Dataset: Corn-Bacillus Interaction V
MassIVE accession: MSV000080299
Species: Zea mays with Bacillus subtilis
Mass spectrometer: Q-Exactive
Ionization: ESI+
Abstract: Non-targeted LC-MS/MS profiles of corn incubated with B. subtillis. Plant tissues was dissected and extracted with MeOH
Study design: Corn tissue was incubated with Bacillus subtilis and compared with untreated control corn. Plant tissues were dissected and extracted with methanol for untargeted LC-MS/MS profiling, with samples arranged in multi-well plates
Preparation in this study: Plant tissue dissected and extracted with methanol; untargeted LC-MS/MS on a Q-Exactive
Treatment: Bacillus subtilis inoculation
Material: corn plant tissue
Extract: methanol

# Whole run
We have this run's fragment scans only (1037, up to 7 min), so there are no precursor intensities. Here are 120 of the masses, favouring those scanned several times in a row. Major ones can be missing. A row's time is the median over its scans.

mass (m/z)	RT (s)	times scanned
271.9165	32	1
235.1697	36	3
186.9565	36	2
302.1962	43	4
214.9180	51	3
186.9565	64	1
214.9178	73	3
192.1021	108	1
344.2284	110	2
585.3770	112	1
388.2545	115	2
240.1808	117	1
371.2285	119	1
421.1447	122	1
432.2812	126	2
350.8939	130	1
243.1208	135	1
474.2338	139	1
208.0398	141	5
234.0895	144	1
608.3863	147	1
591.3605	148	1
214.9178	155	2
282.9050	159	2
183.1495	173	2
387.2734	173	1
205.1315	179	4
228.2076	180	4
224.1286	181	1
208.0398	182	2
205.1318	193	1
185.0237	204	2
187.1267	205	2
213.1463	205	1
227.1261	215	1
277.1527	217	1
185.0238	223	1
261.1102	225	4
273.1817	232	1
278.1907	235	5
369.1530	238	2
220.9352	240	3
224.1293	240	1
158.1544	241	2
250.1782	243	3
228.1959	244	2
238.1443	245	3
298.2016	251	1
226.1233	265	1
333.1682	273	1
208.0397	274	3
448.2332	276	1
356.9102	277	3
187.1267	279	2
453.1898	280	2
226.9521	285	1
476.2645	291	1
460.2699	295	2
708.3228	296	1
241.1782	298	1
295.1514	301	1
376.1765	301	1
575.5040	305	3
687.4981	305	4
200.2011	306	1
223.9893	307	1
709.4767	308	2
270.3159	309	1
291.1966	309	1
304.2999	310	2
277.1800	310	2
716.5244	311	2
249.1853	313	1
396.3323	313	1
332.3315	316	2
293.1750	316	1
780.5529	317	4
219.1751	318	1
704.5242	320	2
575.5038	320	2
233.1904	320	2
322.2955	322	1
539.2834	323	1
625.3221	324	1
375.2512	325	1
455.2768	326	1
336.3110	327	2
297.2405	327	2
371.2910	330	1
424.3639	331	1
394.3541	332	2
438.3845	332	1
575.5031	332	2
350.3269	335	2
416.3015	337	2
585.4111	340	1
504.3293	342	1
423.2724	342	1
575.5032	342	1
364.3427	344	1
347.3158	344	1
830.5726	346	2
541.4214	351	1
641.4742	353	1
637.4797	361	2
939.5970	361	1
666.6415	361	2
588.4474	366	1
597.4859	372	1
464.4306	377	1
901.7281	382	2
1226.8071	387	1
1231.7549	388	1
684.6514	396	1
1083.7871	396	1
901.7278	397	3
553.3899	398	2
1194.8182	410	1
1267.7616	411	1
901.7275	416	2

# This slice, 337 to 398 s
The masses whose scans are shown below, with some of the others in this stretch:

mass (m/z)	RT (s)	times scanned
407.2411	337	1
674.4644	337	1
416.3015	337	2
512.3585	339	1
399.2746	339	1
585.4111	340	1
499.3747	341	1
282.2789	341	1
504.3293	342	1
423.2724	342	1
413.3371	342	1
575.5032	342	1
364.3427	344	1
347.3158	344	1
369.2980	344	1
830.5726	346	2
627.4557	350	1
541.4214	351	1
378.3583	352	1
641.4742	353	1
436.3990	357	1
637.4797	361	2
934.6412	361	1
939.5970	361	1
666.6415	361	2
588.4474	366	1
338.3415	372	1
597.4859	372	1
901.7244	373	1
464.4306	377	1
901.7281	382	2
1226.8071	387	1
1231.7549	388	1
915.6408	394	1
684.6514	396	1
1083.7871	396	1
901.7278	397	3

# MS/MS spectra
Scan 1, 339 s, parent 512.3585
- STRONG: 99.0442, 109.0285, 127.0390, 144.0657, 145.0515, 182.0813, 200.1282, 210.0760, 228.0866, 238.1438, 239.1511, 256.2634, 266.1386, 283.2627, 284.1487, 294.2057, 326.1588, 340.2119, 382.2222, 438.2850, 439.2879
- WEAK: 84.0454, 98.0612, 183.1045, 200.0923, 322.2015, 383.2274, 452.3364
Tentative composition C28H50NO7+. Confidence 0.64.
Peak assignments:
- 452.3364 C26H46NO5+ (C2H4O2 lost)
- 438.2850 C24H40NO6+ (C4H10O lost)
- 382.2222 C20H32NO6+
- 340.2119 C18H30NO5+
- 326.1588 C16H24NO6+
- 322.2015 C18H28NO4+
- 294.2057 C17H28NO3+
- 284.1487 C14H22NO5+
- 283.2627 C18H35O2+
- 266.1386 C14H20NO4+
- 256.2634 C16H34NO+
- 239.1511 C13H21NO3+•
- 238.1438 C13H20NO3+
- 228.0866 C10H14NO5+
- 210.0760 C10H12NO4+
- 200.1282 C10H18NO3+
- 200.0923 C9H14NO4+
- 182.0813 C9H12NO3+
- 145.0515 C9H7NO+•
- 144.0657 C6H10NO3+
- 127.0390 C6H7O3+
- 109.0285 C6H5O2+
- 99.0442 C5H7O2+
- 84.0454 C4H6NO+

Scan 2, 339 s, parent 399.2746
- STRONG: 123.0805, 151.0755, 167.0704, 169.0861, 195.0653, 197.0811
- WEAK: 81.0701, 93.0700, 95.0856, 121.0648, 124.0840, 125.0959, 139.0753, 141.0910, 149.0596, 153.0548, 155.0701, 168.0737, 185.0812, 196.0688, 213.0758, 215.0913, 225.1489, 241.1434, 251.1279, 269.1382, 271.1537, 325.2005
Ion C22H39O6+, likely [M+H]+ of C22H38O6; structure open. Confidence 0.91.
Peak assignments:
- 269.1382 C14H21O5+
- 213.0758 C10H13O5+
- 197.0811 C10H13O4+
- 195.0653 C10H11O4+
- 169.0861 C9H13O3+
- 167.0704 C9H11O3+
- 153.0548 C8H9O3+
- 151.0755 C9H11O2+
- 139.0753 C8H11O2+
- 123.0805 C8H11O+
- 121.0648 C8H9O+
- 95.0856 C7H11+
- 93.0700 C7H9+

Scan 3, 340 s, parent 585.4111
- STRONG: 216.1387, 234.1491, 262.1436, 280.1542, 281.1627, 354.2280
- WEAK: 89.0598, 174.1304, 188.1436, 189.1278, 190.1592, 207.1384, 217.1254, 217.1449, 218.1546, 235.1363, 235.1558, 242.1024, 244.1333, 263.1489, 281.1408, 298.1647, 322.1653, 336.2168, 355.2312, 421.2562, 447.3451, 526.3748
Ranked ion formulas (unconfirmed): C31H57N2O8+ 0.20.

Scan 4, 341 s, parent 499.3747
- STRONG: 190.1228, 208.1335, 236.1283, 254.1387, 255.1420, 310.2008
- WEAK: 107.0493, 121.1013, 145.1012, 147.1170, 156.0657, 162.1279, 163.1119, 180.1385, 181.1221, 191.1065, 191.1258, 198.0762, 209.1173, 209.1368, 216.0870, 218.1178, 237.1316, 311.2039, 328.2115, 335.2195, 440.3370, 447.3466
Tentative composition C27H51N2O6+. Confidence 0.61.
Peak assignments:
- 440.3370 C25H46NO5+ (C2H5NO lost)
- 310.2008 C17H28NO4+
- 254.1387 C13H20NO4+
- 236.1283 C13H18NO3+
- 218.1178 C13H16NO2+
- 216.0870 C9H14NO5+
- 209.1173 C12H17O3+
- 208.1335 C12H18NO2+
- 198.0762 C9H12NO4+
- 191.1065 C12H15O2+
- 190.1228 C12H16NO+
- 181.1221 C11H17O2+
- 163.1119 C11H15O+
- 162.1279 C11H16N+
- 107.0493 C7H7O+

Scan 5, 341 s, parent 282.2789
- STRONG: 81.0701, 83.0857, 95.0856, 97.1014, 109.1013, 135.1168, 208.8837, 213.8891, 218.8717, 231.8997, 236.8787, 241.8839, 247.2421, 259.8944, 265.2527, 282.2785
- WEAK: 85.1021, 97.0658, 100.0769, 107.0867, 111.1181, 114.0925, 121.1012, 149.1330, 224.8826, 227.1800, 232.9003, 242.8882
Ion formula C18H36NO+; adduct and structure open.

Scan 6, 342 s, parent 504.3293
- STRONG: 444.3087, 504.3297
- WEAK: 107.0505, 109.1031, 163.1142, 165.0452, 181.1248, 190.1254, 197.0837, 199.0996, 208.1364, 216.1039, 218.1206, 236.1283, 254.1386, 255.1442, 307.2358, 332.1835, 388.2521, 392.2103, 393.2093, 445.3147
Tentative composition C27H47NNaO6+. This scan alone may not settle the call. Confidence 0.79.
Peak assignments:
- 504.3297 C27H47NNaO6+ (precursor)
- 444.3087 C25H43NNaO4+ (C2H4O2 lost)
- 332.1835 C17H27NNaO4+
- 254.1386 C13H20NO4+
- 236.1283 C13H18NO3+

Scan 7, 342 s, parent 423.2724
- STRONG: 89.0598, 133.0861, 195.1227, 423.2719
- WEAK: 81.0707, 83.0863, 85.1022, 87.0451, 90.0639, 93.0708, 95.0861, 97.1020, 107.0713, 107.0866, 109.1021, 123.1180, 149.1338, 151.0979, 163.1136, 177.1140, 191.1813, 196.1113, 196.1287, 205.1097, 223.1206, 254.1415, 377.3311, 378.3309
No confident match or formula.

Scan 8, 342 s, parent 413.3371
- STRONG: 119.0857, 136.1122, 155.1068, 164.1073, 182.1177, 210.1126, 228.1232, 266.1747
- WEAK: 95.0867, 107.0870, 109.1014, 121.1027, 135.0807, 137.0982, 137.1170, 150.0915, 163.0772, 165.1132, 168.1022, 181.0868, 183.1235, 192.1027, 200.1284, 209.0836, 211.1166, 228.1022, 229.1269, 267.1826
Tentative composition C23H45N2O4+. Confidence 0.78.
Peak assignments:
- 228.1232 C11H18NO4+
- 210.1126 C11H16NO3+
- 200.1284 C10H18NO3+
- 192.1027 C11H14NO2+
- 182.1177 C10H16NO2+
- 181.0868 C10H13O3+
- 168.1022 C9H14NO2+
- 164.1073 C10H14NO+
- 155.1068 C9H15O2+
- 150.0915 C9H12NO+
- 136.1122 C9H14N+
- 135.0807 C9H11O+
- 119.0857 C9H11+
- 109.1014 C8H13+

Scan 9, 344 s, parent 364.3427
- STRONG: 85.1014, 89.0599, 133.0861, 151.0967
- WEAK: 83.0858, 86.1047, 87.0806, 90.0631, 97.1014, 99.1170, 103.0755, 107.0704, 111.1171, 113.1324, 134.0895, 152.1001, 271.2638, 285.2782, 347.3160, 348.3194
[M+NH4]+ of C20H42O4; a weak lead is 2-[2-(2-tetradecoxyethoxy)ethoxy]ethanol, CCCCCCCCCCCCCCOCCOCCOCCO or something close to it. Confidence 0.61. Class: Organooxygen compounds.
Peak assignments:
- 347.3160 C20H43O4+ (NH3 lost)
- 151.0967 C6H15O4+
- 107.0704 C4H11O3+
- 85.1014 C6H13+

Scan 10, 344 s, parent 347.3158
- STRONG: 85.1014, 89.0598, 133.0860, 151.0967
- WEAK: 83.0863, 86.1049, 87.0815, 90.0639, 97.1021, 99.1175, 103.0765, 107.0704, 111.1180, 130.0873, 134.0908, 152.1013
Elutes with scan 9, and together they fit one molecule, C20H42O4, as [M+NH4]+ there and [M+H]+ here. Likely 2-[2-(2-tetradecoxyethoxy)ethoxy]ethanol, CCCCCCCCCCCCCCOCCOCCOCCO or a close isomer (C20H42O4, [M+H]+). Confidence 0.72. Class: Organooxygen compounds.
Peak assignments:
- 151.0967 C6H15O4+
- 107.0704 C4H11O3+
- 97.1021 C7H13+
- 85.1014 C6H13+

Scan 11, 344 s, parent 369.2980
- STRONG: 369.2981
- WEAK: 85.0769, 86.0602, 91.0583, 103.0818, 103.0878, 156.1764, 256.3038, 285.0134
Appears at about the same time as scan 10, and together they fit one molecule, C20H42O4, as [M+H]+ there and [M+Na]+ here. So this ion is probably C20H42NaO4+.

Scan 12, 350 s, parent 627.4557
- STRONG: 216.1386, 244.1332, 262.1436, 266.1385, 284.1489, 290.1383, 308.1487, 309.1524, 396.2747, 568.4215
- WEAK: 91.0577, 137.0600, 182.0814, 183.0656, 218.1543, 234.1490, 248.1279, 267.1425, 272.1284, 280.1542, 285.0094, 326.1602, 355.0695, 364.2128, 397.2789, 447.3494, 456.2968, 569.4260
Tentative composition C34H63N2O8+. Confidence 0.56.
Peak assignments:
- 568.4215 C32H58NO7+ (C2H5NO lost)
- 456.2968 C24H42NO7+
- 396.2747 C22H38NO5+
- 326.1602 C16H24NO6+
- 308.1487 C16H22NO5+
- 290.1383 C16H20NO4+
- 284.1489 C14H22NO5+
- 280.1542 C15H22NO4+
- 272.1284 C16H18NO3+
- 266.1385 C14H20NO4+
- 262.1436 C15H20NO3+
- 248.1279 C14H18NO3+
- 244.1332 C15H18NO2+
- 234.1490 C14H20NO2+
- 218.1543 C14H20NO+
- 216.1386 C14H18NO+
- 183.0656 C9H11O4+
- 182.0814 C9H12NO3+
- 137.0600 C8H9O2+

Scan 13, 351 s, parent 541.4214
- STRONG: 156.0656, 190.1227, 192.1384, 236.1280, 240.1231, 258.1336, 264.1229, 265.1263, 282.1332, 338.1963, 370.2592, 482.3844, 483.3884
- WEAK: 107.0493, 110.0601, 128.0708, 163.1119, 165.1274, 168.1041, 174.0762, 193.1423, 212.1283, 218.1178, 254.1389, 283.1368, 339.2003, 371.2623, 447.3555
Ranked ion formulas (unconfirmed): C30H57N2O6+ 0.45.

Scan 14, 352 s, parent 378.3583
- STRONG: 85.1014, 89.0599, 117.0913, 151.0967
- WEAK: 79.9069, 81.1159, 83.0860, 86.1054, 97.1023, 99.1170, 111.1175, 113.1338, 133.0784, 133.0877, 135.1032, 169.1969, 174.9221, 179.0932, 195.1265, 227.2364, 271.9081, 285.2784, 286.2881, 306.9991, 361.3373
[M+NH4]+ of C21H44O4; a weak lead is 1-[1-(1-dodecoxypropan-2-yloxy)propan-2-yloxy]propan-2-ol, CCCCCCCCCCCCOCC(C)OCC(C)OCC(C)O or something close to it. Confidence 0.56. Class: Organooxygen compounds.
Peak assignments:
- 285.2784 C18H37O2+
- 151.0967 C6H15O4+
- 117.0913 C6H13O2+
- 99.1170 C7H15+
- 85.1014 C6H13+

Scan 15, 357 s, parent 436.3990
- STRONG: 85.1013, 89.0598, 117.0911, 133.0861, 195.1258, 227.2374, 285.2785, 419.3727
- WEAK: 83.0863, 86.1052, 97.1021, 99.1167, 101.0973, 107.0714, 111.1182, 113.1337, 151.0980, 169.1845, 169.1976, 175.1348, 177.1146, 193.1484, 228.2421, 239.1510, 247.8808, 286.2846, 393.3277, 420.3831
Ion C24H54NO5+, likely [M+NH4]+ of C24H50O5; structure open. Confidence 0.98. Class: Organooxygen compounds.
Ranked candidates for C24H50O5 [M+NH4]+:
- 2-[2-[2-(2-hexadecoxyethoxy)ethoxy]ethoxy]ethanol, CCCCCCCCCCCCCCCCOCCOCCOCCOCCO 43%
- CCCCCCCCCCCCOCC(C)OCC(C)OCC(C)OCC(C)O 8%
- CCCCCCCCCCCCCCCOCC(C)OCCOCCOCCO (in silico) 3%
- none of these 46%
Peak assignments:
- 419.3727 C24H51O5+ (NH3 lost)
- 227.2374 C15H31O+
- 117.0911 C6H13O2+
- 99.1167 C7H15+
- 97.1021 C7H13+
- 85.1013 C6H13+
- 83.0863 C6H11+

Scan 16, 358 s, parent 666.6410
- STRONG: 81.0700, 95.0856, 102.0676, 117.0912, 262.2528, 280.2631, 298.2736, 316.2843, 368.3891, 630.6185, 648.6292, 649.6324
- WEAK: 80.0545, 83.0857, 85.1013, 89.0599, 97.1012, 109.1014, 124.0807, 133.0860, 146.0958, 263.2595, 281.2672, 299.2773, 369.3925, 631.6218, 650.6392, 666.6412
Ion formula C42H84NO4+; adduct and structure open. Confidence 1.00. Class: Sphingolipids.
Peak assignments:
- 666.6412 C42H84NO4+ (precursor)
- 648.6292 C42H82NO3+ (H2O lost)
- 630.6185 C42H80NO2+ (2 H2O lost)
- 368.3891 C24H50NO+
- 316.2843 C18H38NO3+
- 298.2736 C18H36NO2+
- 280.2631 C18H34NO+
- 262.2528 C18H32N+
- 146.0958 C10H12N+
- 117.0912 C6H13O2+
- 109.1014 C8H13+
- 97.1012 C7H13+
- 95.0856 C7H11+
- 85.1013 C6H13+
- 83.0857 C6H11+
- 81.0700 C6H9+

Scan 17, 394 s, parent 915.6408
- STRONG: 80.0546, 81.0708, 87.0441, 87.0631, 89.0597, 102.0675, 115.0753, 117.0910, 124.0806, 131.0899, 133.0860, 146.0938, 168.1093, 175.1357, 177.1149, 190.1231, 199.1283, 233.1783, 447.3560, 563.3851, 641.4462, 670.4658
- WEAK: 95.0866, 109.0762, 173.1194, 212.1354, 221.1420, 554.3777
No confident match or formula.

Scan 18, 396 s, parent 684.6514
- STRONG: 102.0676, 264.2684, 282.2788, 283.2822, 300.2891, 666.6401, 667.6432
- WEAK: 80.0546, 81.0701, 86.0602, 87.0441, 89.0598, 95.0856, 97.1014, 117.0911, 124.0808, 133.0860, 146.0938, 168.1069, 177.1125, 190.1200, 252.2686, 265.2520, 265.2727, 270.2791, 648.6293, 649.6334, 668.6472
Ion formula C42H86NO5+; adduct and structure open. Confidence 0.99.
Peak assignments:
- 666.6401 C42H84NO4+ (H2O lost)
- 648.6293 C42H82NO3+ (2 H2O lost)
- 300.2891 C18H38NO2+
- 282.2788 C18H36NO+
- 270.2791 C17H36NO+
- 265.2520 C18H33O+
- 264.2684 C18H34N+
- 252.2686 C17H34N+
- 117.0911 C6H13O2+
- 97.1014 C7H13+
- 95.0856 C7H11+
- 87.0441 C4H7O2+
- 86.0602 C4H8NO+
- 81.0701 C6H9+

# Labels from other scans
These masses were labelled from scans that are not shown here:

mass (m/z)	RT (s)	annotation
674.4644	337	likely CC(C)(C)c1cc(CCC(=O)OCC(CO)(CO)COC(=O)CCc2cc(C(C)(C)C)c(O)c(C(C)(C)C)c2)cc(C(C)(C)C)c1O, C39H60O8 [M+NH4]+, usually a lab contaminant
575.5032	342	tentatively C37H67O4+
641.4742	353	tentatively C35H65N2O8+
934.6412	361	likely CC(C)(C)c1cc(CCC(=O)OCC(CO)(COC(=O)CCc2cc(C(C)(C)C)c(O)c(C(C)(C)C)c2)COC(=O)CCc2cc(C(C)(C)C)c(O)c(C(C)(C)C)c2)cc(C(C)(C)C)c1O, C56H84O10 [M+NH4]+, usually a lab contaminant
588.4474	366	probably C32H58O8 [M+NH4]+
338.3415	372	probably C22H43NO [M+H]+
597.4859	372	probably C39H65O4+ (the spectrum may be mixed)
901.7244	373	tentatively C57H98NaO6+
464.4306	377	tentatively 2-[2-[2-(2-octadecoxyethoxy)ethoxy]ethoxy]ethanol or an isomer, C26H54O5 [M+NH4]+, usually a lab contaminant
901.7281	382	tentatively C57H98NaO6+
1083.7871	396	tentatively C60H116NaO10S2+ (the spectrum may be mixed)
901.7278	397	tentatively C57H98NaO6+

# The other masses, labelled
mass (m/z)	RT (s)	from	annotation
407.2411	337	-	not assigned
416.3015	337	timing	probably [M+NH4]+ of the molecule that gives 399.2746 (C22H38O6)
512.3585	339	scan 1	tentatively C28H50NO7+
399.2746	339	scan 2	probably C22H38O6 [M+H]+
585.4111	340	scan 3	not assigned
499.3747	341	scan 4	tentatively C27H51N2O6+
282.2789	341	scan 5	probably C18H36NO+
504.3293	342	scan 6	tentatively C27H47NNaO6+
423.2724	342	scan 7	not assigned
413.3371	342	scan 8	tentatively C23H45N2O4+
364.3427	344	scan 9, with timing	probably [M+NH4]+ of the molecule that gives 347.3158 (likely 2-[2-(2-tetradecoxyethoxy)ethoxy]ethanol or an isomer), usually a lab contaminant
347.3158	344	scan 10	likely 2-[2-(2-tetradecoxyethoxy)ethoxy]ethanol or an isomer, C20H42O4 [M+H]+, usually a lab contaminant
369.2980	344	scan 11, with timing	probably [M+Na]+ of the molecule that gives 347.3158 (likely 2-[2-(2-tetradecoxyethoxy)ethoxy]ethanol or an isomer), usually a lab contaminant
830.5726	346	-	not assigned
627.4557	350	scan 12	tentatively C34H63N2O8+
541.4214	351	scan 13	not assigned
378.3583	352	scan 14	tentatively 1-[1-(1-dodecoxypropan-2-yloxy)propan-2-yloxy]propan-2-ol or an isomer, C21H44O4 [M+NH4]+, usually a lab contaminant
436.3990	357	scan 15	probably C24H50O5 [M+NH4]+
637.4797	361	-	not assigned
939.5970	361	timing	probably [M+Na]+ of the molecule that gives 934.6412 (C56H84O10), usually a lab contaminant
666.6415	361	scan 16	C42H84NO4+
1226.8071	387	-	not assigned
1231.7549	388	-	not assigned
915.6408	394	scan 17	not assigned
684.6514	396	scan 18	C42H86NO5+

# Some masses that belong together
- At 339 s, 2 masses probably come from one molecule, C22H38O6: 399.2746 [M+H]+ and 416.3015 [M+NH4]+.
- At 344 s, 3 masses probably come from one molecule, likely 2-[2-(2-tetradecoxyethoxy)ethoxy]ethanol or an isomer (C20H42O4), usually a lab contaminant: 347.3158 [M+H]+, 369.2980 [M+Na]+ and 364.3427 [M+NH4]+.
- At 361 s, 2 masses probably come from one molecule, likely CC(C)(C)c1cc(CCC(=O)OCC(CO)(COC(=O)CCc2cc(C(C)(C)C)c(O)c(C(C)(C)C)c2)COC(=O)CCc2cc(C(C)(C)C)c(O)c(C(C)(C)C)c2)cc(C(C)(C)C)c1O (C56H84O10), usually a lab contaminant: 934.6412 [M+NH4]+ and 939.5970 [M+Na]+.